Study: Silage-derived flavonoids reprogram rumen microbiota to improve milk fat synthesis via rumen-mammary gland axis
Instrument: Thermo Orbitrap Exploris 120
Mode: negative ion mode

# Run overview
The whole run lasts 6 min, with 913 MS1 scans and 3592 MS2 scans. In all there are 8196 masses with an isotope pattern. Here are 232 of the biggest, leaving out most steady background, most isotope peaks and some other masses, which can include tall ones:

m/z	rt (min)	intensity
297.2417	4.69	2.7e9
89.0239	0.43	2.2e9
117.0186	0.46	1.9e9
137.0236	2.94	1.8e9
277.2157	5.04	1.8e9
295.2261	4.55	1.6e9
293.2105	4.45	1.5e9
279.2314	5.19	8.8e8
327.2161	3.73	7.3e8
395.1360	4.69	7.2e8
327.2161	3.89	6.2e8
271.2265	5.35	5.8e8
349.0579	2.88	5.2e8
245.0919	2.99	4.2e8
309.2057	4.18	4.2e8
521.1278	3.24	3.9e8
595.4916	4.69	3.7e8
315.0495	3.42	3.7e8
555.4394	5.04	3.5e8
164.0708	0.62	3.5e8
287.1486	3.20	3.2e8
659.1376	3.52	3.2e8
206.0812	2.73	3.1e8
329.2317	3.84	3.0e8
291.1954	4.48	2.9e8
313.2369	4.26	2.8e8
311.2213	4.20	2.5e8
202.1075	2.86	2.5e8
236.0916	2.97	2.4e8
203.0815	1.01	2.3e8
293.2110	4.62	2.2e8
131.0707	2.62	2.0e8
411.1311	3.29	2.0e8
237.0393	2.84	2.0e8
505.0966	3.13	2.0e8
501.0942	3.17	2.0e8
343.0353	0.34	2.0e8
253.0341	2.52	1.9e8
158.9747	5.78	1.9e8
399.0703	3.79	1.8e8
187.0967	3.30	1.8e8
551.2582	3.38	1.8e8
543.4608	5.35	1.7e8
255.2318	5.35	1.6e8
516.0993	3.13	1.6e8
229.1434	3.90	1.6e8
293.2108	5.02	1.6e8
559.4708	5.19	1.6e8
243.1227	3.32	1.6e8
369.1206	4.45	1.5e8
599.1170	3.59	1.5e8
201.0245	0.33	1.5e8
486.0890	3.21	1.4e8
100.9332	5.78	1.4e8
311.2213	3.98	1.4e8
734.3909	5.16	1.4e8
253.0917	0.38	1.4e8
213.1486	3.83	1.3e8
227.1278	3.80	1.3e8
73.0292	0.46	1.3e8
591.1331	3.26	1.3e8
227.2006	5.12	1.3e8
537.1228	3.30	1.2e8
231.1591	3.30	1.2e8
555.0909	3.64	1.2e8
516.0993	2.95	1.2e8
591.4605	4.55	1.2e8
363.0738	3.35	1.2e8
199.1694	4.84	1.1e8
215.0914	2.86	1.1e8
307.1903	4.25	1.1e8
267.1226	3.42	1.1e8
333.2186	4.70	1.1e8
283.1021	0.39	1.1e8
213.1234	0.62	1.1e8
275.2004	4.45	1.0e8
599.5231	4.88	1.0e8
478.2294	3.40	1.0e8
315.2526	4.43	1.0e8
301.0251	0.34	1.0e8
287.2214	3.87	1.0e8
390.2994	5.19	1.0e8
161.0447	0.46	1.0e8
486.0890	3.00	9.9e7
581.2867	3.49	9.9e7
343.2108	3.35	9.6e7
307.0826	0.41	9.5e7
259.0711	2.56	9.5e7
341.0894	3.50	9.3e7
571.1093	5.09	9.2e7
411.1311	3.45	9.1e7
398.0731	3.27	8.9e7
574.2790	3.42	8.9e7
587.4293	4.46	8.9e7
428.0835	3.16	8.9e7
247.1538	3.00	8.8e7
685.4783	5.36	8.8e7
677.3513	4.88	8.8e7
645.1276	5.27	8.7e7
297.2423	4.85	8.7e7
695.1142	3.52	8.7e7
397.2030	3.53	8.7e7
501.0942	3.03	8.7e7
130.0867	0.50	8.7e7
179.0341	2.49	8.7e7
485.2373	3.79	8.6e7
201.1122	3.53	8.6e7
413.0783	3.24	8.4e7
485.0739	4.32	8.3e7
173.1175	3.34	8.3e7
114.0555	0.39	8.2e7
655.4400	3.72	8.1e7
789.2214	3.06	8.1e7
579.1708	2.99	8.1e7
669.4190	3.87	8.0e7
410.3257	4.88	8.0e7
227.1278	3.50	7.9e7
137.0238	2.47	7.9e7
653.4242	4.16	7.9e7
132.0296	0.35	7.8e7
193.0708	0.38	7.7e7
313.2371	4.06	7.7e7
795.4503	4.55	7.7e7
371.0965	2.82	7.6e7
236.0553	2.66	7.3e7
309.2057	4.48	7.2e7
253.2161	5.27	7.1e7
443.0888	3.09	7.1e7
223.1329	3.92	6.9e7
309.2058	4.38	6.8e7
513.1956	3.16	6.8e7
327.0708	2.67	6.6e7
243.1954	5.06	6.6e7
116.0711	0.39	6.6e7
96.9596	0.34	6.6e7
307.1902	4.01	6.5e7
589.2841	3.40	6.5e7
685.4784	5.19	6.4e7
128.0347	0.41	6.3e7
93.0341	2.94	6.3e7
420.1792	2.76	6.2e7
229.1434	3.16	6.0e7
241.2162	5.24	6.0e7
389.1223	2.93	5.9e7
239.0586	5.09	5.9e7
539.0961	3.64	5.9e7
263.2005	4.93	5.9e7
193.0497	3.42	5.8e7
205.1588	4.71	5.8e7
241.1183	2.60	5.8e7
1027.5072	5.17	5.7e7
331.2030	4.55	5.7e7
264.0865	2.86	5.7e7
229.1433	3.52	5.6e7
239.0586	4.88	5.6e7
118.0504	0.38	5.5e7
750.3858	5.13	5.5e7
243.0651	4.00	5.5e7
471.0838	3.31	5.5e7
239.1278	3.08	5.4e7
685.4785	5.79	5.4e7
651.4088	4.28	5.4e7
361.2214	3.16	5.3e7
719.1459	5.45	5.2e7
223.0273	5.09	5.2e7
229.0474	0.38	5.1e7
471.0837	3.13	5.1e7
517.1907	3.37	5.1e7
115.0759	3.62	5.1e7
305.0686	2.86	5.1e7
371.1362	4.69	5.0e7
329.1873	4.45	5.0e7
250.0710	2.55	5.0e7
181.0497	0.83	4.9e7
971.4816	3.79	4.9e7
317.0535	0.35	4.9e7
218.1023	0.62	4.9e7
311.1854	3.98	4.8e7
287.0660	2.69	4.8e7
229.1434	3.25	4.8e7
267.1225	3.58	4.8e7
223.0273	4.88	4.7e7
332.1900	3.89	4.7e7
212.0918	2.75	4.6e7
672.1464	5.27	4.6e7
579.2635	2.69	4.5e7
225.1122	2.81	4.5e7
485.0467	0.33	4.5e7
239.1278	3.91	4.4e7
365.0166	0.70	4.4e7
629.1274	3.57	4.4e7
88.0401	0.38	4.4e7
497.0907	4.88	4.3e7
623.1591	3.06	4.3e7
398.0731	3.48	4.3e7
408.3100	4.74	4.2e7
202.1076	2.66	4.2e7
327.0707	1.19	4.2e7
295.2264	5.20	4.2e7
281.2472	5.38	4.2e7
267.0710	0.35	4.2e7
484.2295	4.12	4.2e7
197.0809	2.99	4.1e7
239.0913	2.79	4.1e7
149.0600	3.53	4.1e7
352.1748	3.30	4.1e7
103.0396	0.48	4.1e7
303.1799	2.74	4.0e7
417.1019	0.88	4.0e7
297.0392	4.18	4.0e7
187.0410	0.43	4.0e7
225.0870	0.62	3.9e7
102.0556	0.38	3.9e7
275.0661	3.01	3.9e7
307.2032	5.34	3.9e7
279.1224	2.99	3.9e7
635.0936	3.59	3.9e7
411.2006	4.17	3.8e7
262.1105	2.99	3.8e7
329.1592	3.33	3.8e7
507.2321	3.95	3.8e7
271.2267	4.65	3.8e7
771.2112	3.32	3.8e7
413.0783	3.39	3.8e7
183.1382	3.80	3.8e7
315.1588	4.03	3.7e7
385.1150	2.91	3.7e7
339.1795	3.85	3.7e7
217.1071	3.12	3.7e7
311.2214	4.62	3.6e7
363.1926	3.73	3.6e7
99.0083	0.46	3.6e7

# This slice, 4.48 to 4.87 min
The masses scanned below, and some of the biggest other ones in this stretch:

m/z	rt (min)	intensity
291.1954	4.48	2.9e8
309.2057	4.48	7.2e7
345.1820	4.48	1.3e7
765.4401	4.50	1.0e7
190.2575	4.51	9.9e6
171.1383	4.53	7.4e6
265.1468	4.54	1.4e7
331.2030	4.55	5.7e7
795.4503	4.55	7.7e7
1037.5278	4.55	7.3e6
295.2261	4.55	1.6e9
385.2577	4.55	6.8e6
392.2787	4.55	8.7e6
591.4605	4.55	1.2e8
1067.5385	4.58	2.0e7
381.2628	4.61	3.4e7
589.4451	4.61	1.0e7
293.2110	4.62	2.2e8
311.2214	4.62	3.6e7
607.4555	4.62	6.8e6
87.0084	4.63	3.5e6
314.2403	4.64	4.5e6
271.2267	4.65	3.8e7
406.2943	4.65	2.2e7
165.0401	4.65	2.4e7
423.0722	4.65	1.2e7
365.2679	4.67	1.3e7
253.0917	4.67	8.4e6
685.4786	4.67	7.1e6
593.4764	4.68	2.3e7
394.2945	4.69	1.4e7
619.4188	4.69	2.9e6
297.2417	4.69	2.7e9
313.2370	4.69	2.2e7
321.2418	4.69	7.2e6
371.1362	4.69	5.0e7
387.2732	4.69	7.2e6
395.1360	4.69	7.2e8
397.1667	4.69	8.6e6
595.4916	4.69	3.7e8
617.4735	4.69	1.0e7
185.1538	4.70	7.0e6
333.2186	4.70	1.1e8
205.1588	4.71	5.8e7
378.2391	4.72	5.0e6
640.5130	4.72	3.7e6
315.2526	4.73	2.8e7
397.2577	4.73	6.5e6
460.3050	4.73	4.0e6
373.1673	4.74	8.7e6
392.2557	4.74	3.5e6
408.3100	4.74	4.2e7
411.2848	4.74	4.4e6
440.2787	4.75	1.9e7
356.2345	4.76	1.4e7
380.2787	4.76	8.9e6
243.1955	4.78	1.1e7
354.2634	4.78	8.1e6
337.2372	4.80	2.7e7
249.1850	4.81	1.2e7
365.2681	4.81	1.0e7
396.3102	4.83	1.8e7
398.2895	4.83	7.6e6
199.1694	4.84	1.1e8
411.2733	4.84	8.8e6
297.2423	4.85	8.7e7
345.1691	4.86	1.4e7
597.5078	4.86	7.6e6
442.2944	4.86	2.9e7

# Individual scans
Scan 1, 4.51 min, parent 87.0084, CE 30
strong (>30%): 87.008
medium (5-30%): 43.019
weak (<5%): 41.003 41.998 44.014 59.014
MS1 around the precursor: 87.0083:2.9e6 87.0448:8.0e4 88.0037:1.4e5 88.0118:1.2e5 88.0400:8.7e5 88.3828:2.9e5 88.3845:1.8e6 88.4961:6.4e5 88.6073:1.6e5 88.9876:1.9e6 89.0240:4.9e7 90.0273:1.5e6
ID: Ion formula C3H3O3-; adduct and structure open.
Peak assignments:
  41.003 = C2HO- (loss of CH2O2)
  43.019 = C2H3O- (loss of CO2)
  59.014 = C2H3O2- (loss of CO)
  87.008 = precursor

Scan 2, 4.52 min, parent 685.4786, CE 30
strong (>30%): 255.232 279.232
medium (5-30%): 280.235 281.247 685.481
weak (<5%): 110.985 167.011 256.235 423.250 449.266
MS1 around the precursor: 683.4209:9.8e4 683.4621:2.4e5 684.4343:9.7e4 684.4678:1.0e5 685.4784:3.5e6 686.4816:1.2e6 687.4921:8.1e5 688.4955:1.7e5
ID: Likely formula C38H71O8P ([M-H]-, ion C38H70O8P-).
Candidates for C38H71O8P [M-H]-, with the chance of each:
  CCCCCC=CCC=CCCCCCCCC(=O)OCC(COP(=O)(O)OC)OC(=O)CCCCCCCCCCCCCCC (in silico), p=0.13
  CCCCCCC=CCCCCCCCC(=O)OCC(COP(=O)(O)OC)OC(=O)CCCCCCCC=CCCCCCCCC, p=0.11
  CCCCCCCC=CCCCCCCCC(=O)OCC(COP(=O)(O)OC)OC(=O)CCCCCCCC=CCCCCCCC, p=0.04
  other, p=0.72
Peak assignments:
  110.985 = CH4O4P-
  255.232 = C16H31O2-
  279.232 = C18H31O2-
  281.247 = C18H33O2-
  423.250 = C20H40O7P-
  685.481 = precursor

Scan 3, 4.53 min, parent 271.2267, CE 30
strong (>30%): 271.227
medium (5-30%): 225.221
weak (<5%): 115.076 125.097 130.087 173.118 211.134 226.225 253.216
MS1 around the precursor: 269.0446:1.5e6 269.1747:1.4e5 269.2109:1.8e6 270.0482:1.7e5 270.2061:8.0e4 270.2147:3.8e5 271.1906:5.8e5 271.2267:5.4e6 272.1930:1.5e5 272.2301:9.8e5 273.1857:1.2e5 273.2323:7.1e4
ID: Ion formula C16H31O3-; adduct and structure open.
Peak assignments:
  115.076 = C6H11O2-
  125.097 = C8H13O-
  225.221 = C15H29O- (loss of CH2O2)
  253.216 = C16H29O2- (loss of H2O)
  271.227 = precursor

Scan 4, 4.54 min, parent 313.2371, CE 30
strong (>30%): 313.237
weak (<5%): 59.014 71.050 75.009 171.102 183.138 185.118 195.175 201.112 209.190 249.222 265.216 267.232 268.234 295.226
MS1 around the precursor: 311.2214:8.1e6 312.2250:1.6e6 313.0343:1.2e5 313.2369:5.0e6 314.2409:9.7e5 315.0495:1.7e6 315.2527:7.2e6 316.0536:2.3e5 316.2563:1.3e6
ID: Ion formula C18H33O4-; adduct and structure open.
Peak assignments:
  59.014 = C2H3O2-
  71.050 = C4H7O-
  75.009 = C2H3O3-
  171.102 = C9H15O3-
  183.138 = C11H19O2-
  185.118 = C10H17O3-
  195.175 = C13H23O-
  201.112 = C10H17O4-
  209.190 = C14H25O-
  249.222 = C17H29O- (loss of CH2O2 + H2O)
  265.216 = C17H29O2- (loss of CH4O2)
  267.232 = C17H31O2- (loss of CH2O2)
  295.226 = C18H31O3- (loss of H2O)
  313.237 = precursor

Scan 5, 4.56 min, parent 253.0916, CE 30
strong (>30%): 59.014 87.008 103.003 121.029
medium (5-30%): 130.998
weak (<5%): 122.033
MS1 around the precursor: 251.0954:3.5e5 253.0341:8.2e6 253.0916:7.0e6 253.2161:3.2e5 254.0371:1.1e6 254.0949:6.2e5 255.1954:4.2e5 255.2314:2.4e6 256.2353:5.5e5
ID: Ion formula C9H17O8-; adduct and structure open.
Candidates for C7H14O6 [M+CH3COO]-, with the chance of each:
  Quebrachitol, COC1C(O)C(O)C(O)C(O)C1O, p=0.10
  Methyl beta-galactoside, COC1OC(CO)C(O)C(O)C1O, p=0.04
  other, p=0.86
Peak assignments:
  59.014 = C2H3O2-
  87.008 = C3H3O3-
  103.003 = C3H3O4-
  121.029 = C7H5O2-
  130.998 = C4H3O5-

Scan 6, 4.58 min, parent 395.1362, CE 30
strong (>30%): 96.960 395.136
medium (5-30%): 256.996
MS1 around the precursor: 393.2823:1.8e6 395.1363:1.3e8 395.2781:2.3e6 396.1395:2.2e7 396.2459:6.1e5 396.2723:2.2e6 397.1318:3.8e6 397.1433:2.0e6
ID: Likely formula C16H28O9S ([M-H]-, ion C16H27O9S-).
Candidates for C16H28O9S [M-H]-, with the chance of each:
  C=CC(C)(CCC=C(C)C)OC1OC(CO)C(O)C(OS(=O)(=O)O)C1O (in silico), p=0.07
  C=CC(C)(CCC=C(C)C)OC1OC(COS(=O)(=O)O)C(O)C(O)C1O (in silico), p=0.06
  C=CC(C)(CCC=C(C)C)OC1OC(CO)C(OS(=O)(=O)O)C(O)C1O (in silico), p=0.04
  other, p=0.83
Peak assignments:
  96.960 = HO4S-
  256.996 = C6H9O9S-
  395.136 = precursor

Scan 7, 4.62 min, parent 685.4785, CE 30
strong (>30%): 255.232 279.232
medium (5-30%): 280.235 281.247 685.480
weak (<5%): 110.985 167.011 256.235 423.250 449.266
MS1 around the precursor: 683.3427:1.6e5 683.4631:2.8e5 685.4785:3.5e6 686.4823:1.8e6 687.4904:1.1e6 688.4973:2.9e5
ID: Likely formula C38H71O8P ([M-H]-, ion C38H70O8P-).
Candidates for C38H71O8P [M-H]-, with the chance of each:
  CCCCCC=CCC=CCCCCCCCC(=O)OCC(COP(=O)(O)OC)OC(=O)CCCCCCCCCCCCCCC (in silico), p=0.13
  CCCCCCC=CCCCCCCCC(=O)OCC(COP(=O)(O)OC)OC(=O)CCCCCCCC=CCCCCCCCC, p=0.11
  CCCCCCCC=CCCCCCCCC(=O)OCC(COP(=O)(O)OC)OC(=O)CCCCCCCC=CCCCCCCC, p=0.04
  other, p=0.72
Peak assignments:
  110.985 = CH4O4P-
  255.232 = C16H31O2-
  279.232 = C18H31O2-
  281.247 = C18H33O2-
  423.250 = C20H40O7P-
  685.480 = precursor

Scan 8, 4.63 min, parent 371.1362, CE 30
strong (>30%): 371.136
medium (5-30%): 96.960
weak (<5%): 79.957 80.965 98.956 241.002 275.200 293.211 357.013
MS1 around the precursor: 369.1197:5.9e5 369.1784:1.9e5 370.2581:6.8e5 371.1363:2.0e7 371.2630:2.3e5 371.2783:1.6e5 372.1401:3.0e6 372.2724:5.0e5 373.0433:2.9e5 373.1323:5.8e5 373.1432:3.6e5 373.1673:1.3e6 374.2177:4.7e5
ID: Likely formula C14H28O9S ([M-H]-, ion C14H27O9S-).
Peak assignments:
  80.965 = HO3S-
  96.960 = HO4S-
  241.002 = C6H9O8S-
  371.136 = precursor

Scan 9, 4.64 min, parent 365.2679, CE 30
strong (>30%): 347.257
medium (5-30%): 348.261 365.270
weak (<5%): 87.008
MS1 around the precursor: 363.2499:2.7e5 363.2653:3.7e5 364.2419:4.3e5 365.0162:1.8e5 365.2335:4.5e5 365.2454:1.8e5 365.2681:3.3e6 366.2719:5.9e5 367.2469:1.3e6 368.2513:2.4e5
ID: Likely formula C22H38O4 ([M-H]-, ion C22H37O4-).
Peak assignments:
  347.257 = C22H35O3- (loss of H2O)
  365.270 = precursor

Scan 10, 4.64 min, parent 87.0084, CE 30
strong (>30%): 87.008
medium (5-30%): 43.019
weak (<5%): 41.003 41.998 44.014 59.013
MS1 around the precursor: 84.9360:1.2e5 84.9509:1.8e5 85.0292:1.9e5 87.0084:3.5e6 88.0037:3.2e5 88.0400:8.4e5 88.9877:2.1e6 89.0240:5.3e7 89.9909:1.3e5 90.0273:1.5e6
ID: Ion formula C3H3O3-; adduct and structure open.
Peak assignments:
  41.003 = C2HO- (loss of CH2O2)
  43.019 = C2H3O- (loss of CO2)
  59.013 = C2H3O2- (loss of CO)
  87.008 = precursor

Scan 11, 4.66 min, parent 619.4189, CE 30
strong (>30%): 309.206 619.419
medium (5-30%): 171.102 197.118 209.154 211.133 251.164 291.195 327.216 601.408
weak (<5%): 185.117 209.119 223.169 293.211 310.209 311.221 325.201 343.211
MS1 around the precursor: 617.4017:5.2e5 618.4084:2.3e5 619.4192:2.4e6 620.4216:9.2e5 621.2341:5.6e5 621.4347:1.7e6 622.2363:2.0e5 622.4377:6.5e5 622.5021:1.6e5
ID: Tentative composition C36H59O8-.
Peak assignments:
  171.102 = C9H15O3-
  185.117 = C10H17O3-
  197.118 = C11H17O3-
  209.154 = C13H21O2-
  211.133 = C12H19O3-
  223.169 = C14H23O2-
  251.164 = C15H23O3-
  291.195 = C18H27O3-
  293.211 = C18H29O3-
  309.206 = C18H29O4-
  311.221 = C18H31O4-
  325.201 = C18H29O5-
  327.216 = C18H31O5-
  343.211 = C18H31O6-
  601.408 = C36H57O7- (loss of H2O)
  619.419 = precursor

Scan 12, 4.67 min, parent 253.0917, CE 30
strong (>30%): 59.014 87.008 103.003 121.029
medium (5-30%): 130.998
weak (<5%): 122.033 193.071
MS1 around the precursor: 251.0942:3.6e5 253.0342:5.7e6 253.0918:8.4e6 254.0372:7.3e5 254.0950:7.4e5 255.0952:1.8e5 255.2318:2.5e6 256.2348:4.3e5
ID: Ion formula C9H17O8-; adduct and structure open.
Candidates for C7H14O6 [M+CH3COO]-, with the chance of each:
  Quebrachitol, COC1C(O)C(O)C(O)C(O)C1O, p=0.10
  Methyl beta-galactoside, COC1OC(CO)C(O)C(O)C1O, p=0.04
  other, p=0.86
Peak assignments:
  59.014 = C2H3O2-
  87.008 = C3H3O3-
  103.003 = C3H3O4-
  121.029 = C7H5O2-
  130.998 = C4H3O5-

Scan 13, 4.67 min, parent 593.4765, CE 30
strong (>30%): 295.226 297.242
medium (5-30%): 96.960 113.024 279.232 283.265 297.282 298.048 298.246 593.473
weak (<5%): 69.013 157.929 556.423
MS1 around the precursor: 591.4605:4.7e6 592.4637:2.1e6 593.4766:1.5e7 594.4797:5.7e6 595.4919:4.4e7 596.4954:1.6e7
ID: Ion formula C36H65O6-; adduct and structure open.
Peak assignments:
  113.024 = C5H5O3-
  279.232 = C18H31O2-
  295.226 = C18H31O3-
  297.242 = C18H33O3-
  593.473 = precursor

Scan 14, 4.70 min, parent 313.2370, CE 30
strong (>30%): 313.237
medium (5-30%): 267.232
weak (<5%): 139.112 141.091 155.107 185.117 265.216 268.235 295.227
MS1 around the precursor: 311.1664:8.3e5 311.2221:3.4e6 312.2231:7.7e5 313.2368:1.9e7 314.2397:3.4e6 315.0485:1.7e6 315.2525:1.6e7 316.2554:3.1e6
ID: Ion formula C18H33O4-; adduct and structure open.
Peak assignments:
  139.112 = C9H15O-
  141.091 = C8H13O2-
  155.107 = C9H15O2-
  185.117 = C10H17O3-
  265.216 = C17H29O2- (loss of CH4O2)
  267.232 = C17H31O2- (loss of CH2O2)
  295.227 = C18H31O3- (loss of H2O)
  313.237 = precursor

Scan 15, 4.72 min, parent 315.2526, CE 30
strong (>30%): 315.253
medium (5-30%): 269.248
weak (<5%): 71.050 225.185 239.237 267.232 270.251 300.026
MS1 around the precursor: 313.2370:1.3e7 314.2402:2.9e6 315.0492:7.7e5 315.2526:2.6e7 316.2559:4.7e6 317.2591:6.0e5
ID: Ion formula C18H35O4-; adduct and structure open.
Peak assignments:
  71.050 = C4H7O-
  225.185 = C14H25O2- (loss of C4H10O2)
  239.237 = C16H31O- (loss of C2H4O3)
  267.232 = C17H31O2- (loss of CH4O2)
  269.248 = C17H33O2- (loss of CH2O2)
  315.253 = precursor

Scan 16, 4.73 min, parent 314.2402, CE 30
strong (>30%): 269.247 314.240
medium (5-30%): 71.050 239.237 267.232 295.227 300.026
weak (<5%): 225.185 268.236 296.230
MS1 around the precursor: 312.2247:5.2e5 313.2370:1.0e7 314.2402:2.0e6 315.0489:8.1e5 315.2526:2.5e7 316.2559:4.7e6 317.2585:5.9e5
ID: Ion formula C18H33O4-; adduct and structure open. The selected precursor is its M+1 isotope peak.

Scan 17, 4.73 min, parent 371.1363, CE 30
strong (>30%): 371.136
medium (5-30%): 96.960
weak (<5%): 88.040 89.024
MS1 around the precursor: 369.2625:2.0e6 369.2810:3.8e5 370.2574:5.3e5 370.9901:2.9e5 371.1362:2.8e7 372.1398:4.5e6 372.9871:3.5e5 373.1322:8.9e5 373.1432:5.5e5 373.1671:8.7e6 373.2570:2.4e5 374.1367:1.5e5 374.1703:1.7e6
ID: Tentative composition C14H27O9S-.
Candidates for C14H28O9S [M-H]-, with the chance of each:
  CCCC(CCC)COC1OC(COS(=O)(=O)O)C(O)C(O)C1O, p=0.05
  CCCC(CCC)COC1OC(CO)C(O)C(OS(=O)(=O)O)C1O, p=0.04
  CCCCCCCCOC1OC(COS(=O)(=O)O)C(O)C(O)C1O, p=0.04
  other, p=0.87
Peak assignments:
  89.024 = C3H5O3-
  96.960 = HO4S-
  371.136 = precursor

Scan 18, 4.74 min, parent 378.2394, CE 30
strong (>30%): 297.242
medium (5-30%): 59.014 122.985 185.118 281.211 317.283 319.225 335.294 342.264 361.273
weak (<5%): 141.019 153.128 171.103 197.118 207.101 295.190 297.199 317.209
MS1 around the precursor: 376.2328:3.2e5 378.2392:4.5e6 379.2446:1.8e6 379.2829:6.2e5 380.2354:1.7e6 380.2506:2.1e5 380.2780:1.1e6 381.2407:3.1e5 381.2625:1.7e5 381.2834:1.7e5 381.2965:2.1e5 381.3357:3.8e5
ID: Formula candidates: C18H37NO5P-, score 0.60; C19H37ClNO4-, score 0.17. The first would be C18H38NO5P as [M-H]-. If C18H37NO5P-: assigned ions: 122.985 C2H4O4P-, 59.014 C2H3O2-.

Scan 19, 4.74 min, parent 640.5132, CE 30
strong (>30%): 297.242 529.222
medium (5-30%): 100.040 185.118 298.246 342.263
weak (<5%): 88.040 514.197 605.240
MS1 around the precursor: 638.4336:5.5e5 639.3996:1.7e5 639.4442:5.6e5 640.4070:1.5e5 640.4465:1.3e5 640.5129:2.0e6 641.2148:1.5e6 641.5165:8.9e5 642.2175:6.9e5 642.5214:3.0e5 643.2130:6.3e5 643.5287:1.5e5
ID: Tentative composition C37H70NO7-.
Peak assignments:
  88.040 = C3H6NO2-
  100.040 = C4H6NO2-
  185.118 = C10H17O3-
  297.242 = C18H33O3-
  342.263 = C19H36NO4-

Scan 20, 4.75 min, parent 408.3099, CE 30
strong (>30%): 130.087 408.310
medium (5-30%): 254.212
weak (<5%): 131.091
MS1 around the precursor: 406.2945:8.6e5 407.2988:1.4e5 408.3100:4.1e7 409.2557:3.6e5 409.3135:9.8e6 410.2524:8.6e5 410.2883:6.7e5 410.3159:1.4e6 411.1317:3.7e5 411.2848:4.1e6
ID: Likely formula C24H43NO4 ([M-H]-, ion C24H42NO4-).
Peak assignments:
  130.087 = C6H12NO2-
  254.212 = C15H28NO2-
  408.310 = precursor

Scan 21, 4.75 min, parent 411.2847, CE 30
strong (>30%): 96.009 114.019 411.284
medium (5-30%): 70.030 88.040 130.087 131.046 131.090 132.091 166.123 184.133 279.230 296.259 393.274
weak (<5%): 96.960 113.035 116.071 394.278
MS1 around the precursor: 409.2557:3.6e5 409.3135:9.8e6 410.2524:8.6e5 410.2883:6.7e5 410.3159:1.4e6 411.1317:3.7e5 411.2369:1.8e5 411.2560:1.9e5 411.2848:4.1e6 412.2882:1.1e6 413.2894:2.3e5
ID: Likely formula C22H40N2O5 ([M-H]-, ion C22H39N2O5-).
Peak assignments:
  70.030 = C3H4NO-
  88.040 = C3H6NO2-
  96.009 = C4H2NO2-
  113.035 = C4H5N2O2-
  114.019 = C4H4NO3-
  116.071 = C5H10NO2-
  130.087 = C6H12NO2-
  131.046 = C4H7N2O3-
  166.123 = C10H16NO-
  184.133 = C10H18NO2-
  296.259 = C18H34NO2-
  393.274 = C22H37N2O4- (loss of H2O)
  411.284 = precursor

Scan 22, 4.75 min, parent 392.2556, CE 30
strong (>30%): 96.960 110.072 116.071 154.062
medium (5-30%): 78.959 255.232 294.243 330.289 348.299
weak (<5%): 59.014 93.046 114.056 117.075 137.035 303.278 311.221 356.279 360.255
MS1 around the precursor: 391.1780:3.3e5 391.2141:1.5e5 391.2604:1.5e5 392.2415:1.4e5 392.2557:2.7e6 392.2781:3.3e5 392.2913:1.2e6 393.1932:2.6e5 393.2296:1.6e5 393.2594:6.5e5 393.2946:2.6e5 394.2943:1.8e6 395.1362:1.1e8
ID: Low-mass fragments fit 154.062 C6H8N3O2-, 116.071 C5H10NO2-, 110.072 C5H8N3-.

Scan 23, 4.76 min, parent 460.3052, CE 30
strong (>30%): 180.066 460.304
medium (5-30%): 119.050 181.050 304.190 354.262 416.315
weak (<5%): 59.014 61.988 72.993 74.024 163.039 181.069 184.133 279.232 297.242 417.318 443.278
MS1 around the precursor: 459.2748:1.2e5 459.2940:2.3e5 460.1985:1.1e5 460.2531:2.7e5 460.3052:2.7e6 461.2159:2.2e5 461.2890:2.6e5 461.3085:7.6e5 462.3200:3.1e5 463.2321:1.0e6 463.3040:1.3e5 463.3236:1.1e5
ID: Likely formula C27H43NO5 ([M-H]-, ion C27H42NO5-). Class: Carboxylic acids and derivatives.
Peak assignments:
  59.014 = C2H3O2-
  72.993 = C2HO3-
  74.024 = C2H4NO2-
  119.050 = C8H7O-
  163.039 = C9H7O3-
  180.066 = C9H10NO3-
  181.050 = C9H9O4-
  184.133 = C10H18NO2-
  279.232 = C18H31O2-
  297.242 = C18H33O3-
  304.190 = C18H26NO3-
  354.262 = C20H36NO4-
  416.315 = C26H42NO3- (loss of CO2)
  443.278 = C27H39O5- (loss of NH3)
  460.304 = precursor

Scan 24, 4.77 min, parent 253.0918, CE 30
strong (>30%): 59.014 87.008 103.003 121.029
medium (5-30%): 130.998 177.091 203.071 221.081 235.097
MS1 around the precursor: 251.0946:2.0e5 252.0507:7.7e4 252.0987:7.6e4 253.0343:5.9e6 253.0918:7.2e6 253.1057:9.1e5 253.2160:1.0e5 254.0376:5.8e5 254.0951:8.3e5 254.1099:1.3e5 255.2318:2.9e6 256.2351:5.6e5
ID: Ion formula C9H17O8-; adduct and structure open.
Candidates for C7H14O6 [M+CH3COO]-, with the chance of each:
  Quebrachitol, COC1C(O)C(O)C(O)C(O)C1O, p=0.10
  Methyl beta-galactoside, COC1OC(CO)C(O)C(O)C1O, p=0.04
  other, p=0.86
Peak assignments:
  59.014 = C2H3O2-
  87.008 = C3H3O3-
  103.003 = C3H3O4-
  121.029 = C7H5O2-
  130.998 = C4H3O5-

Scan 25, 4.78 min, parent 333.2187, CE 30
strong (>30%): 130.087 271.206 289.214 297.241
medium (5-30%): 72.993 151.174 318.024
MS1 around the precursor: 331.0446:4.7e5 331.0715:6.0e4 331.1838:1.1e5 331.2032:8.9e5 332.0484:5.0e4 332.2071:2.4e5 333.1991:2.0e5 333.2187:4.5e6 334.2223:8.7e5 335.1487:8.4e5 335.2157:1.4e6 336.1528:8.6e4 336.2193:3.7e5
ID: Tentative composition C18H34ClO3-.

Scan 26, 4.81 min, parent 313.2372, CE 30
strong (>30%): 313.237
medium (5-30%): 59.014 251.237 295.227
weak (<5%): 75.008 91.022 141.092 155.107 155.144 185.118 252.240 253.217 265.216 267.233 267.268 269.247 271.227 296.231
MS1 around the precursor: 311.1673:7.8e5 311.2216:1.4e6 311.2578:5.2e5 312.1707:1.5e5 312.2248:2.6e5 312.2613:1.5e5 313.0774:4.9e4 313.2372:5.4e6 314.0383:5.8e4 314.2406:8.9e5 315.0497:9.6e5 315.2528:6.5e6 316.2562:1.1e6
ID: Ion formula C18H33O4-; adduct and structure open.
Peak assignments:
  59.014 = C2H3O2-
  75.008 = C2H3O3-
  141.092 = C8H13O2-
  155.107 = C9H15O2-
  155.144 = C10H19O-
  185.118 = C10H17O3-
  251.237 = C17H31O- (loss of CH2O3)
  253.217 = C16H29O2- (loss of C2H4O2)
  265.216 = C17H29O2- (loss of CH4O2)
  267.233 = C17H31O2- (loss of CH2O2)
  269.247 = C17H33O2- (loss of CO2)
  271.227 = C16H31O3- (loss of C2H2O)
  295.227 = C18H31O3- (loss of H2O)
  313.237 = precursor

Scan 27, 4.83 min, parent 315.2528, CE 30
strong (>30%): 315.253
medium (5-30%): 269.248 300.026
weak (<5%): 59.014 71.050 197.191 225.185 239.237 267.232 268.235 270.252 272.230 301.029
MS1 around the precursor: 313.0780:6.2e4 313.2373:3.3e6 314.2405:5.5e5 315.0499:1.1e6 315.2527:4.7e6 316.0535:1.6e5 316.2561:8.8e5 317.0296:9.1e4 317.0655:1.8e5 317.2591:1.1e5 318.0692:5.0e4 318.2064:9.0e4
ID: Ion formula C18H35O4-; adduct and structure open.

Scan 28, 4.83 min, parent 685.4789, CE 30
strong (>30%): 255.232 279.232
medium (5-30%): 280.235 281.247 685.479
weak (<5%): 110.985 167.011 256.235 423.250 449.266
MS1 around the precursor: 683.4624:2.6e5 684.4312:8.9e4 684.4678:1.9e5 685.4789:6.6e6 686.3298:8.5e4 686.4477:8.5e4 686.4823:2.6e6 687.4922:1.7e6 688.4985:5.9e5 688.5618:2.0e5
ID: Likely formula C38H71O8P ([M-H]-, ion C38H70O8P-).
Candidates for C38H71O8P [M-H]-, with the chance of each:
  CCCCCC=CCC=CCCCCCCCC(=O)OCC(COP(=O)(O)OC)OC(=O)CCCCCCCCCCCCCCC (in silico), p=0.13
  CCCCCCC=CCCCCCCCC(=O)OCC(COP(=O)(O)OC)OC(=O)CCCCCCCC=CCCCCCCCC, p=0.11
  CCCCCCCC=CCCCCCCCC(=O)OCC(COP(=O)(O)OC)OC(=O)CCCCCCCC=CCCCCCCC, p=0.04
  other, p=0.72
Peak assignments:
  110.985 = CH4O4P-
  255.232 = C16H31O2-
  279.232 = C18H31O2-
  281.247 = C18H33O2-
  423.250 = C20H40O7P-
  685.479 = precursor

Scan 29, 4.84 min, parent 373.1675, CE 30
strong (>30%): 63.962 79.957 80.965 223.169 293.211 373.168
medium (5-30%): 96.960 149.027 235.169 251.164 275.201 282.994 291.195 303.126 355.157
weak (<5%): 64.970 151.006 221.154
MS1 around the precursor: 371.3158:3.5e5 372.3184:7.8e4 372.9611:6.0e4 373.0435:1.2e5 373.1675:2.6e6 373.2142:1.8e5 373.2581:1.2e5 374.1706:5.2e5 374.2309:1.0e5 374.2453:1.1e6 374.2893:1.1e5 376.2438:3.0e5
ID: Likely formula C18H30O6S ([M-H]-, ion C18H29O6S-). This scan alone may not settle the call.
Peak assignments:
  64.970 = HO2S-
  80.965 = HO3S-
  96.960 = HO4S-
  149.027 = C5H9O3S-
  151.006 = C4H7O4S-
  221.154 = C14H21O2-
  223.169 = C14H23O2-
  235.169 = C15H23O2-
  251.164 = C15H23O3-
  275.201 = C18H27O2- (loss of H2O4S)
  291.195 = C18H27O3- (loss of H2O3S)
  293.211 = C18H29O3- (loss of SO3)
  303.126 = C14H23O5S- (loss of C4H6O)
  355.157 = C18H27O5S- (loss of H2O)
  373.168 = precursor

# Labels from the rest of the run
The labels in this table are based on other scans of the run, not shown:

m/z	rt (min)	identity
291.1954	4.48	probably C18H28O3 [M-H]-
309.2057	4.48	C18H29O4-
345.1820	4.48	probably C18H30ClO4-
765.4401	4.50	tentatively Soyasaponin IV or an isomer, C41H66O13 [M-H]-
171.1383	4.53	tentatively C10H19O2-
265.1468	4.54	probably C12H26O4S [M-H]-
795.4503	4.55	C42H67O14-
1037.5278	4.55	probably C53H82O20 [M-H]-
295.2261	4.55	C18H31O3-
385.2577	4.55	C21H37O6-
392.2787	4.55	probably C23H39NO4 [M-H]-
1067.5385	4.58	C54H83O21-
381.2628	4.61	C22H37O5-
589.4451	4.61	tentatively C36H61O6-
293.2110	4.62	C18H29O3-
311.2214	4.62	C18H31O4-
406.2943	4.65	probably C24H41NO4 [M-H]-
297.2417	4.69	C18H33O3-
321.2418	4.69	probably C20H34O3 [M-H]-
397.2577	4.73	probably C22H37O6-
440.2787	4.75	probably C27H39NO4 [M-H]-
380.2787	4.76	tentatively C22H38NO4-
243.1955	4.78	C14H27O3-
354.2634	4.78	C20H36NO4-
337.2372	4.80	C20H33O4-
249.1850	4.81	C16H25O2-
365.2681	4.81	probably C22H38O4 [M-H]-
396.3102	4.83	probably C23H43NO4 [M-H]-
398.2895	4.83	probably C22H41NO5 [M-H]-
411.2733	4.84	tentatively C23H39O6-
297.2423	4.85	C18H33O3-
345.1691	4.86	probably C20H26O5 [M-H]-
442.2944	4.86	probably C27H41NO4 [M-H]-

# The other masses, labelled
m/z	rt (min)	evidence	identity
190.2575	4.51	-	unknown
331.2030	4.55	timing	probably [M+Cl]- of the molecule that gives 295.2261 (C18H32O3)
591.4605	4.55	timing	probably [2M-H]- of the molecule that gives 295.2261 (C18H32O3)
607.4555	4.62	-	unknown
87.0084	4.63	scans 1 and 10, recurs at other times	C3H3O3- (perhaps background, or a peak's tail)
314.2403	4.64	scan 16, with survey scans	probably an isotope peak of 313.2370
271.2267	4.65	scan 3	C16H31O3-
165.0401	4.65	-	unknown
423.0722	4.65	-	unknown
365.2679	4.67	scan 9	probably C22H38O4 [M-H]-
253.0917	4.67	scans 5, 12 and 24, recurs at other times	C9H17O8- (perhaps background, or a peak's tail)
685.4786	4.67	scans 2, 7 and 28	probably C38H71O8P [M-H]-
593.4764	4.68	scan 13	C36H65O6-
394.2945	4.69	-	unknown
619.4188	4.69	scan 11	tentatively C36H59O8-
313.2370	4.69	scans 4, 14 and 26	C18H33O4-
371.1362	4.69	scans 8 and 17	probably C14H28O9S [M-H]-
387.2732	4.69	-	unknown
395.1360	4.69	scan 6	probably C16H28O9S [M-H]-
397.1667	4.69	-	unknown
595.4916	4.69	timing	probably [2M-H]- of the molecule that gives 297.2417 (C18H34O3)
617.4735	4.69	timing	probably [2M+Na-2H]- of the molecule that gives 297.2417 (C18H34O3)
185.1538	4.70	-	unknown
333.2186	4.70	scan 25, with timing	probably [M+Cl]- of the molecule that gives 297.2417 (C18H34O3)
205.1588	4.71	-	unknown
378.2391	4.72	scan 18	unknown
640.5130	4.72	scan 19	tentatively C37H70NO7-
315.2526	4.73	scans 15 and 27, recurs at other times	C18H35O4- (perhaps background, or a peak's tail)
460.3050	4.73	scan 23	probably C27H43NO5 [M-H]-
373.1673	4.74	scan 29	probably C18H30O6S [M-H]-
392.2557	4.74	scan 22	unknown
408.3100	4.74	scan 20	probably C24H43NO4 [M-H]-
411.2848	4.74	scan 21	probably C22H40N2O5 [M-H]-
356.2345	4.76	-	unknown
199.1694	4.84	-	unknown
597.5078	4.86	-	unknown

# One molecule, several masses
- At 4.55 min, 3 masses probably come from one molecule, C18H32O3: 295.2261 [M-H]-, 331.2030 [M+Cl]- and 591.4605 [2M-H]-.
- At 4.69 min, 4 masses probably come from one molecule, C18H34O3: 297.2417 [M-H]-, 333.2186 [M+Cl]-, 595.4916 [2M-H]- and 617.4735 [2M+Na-2H]-.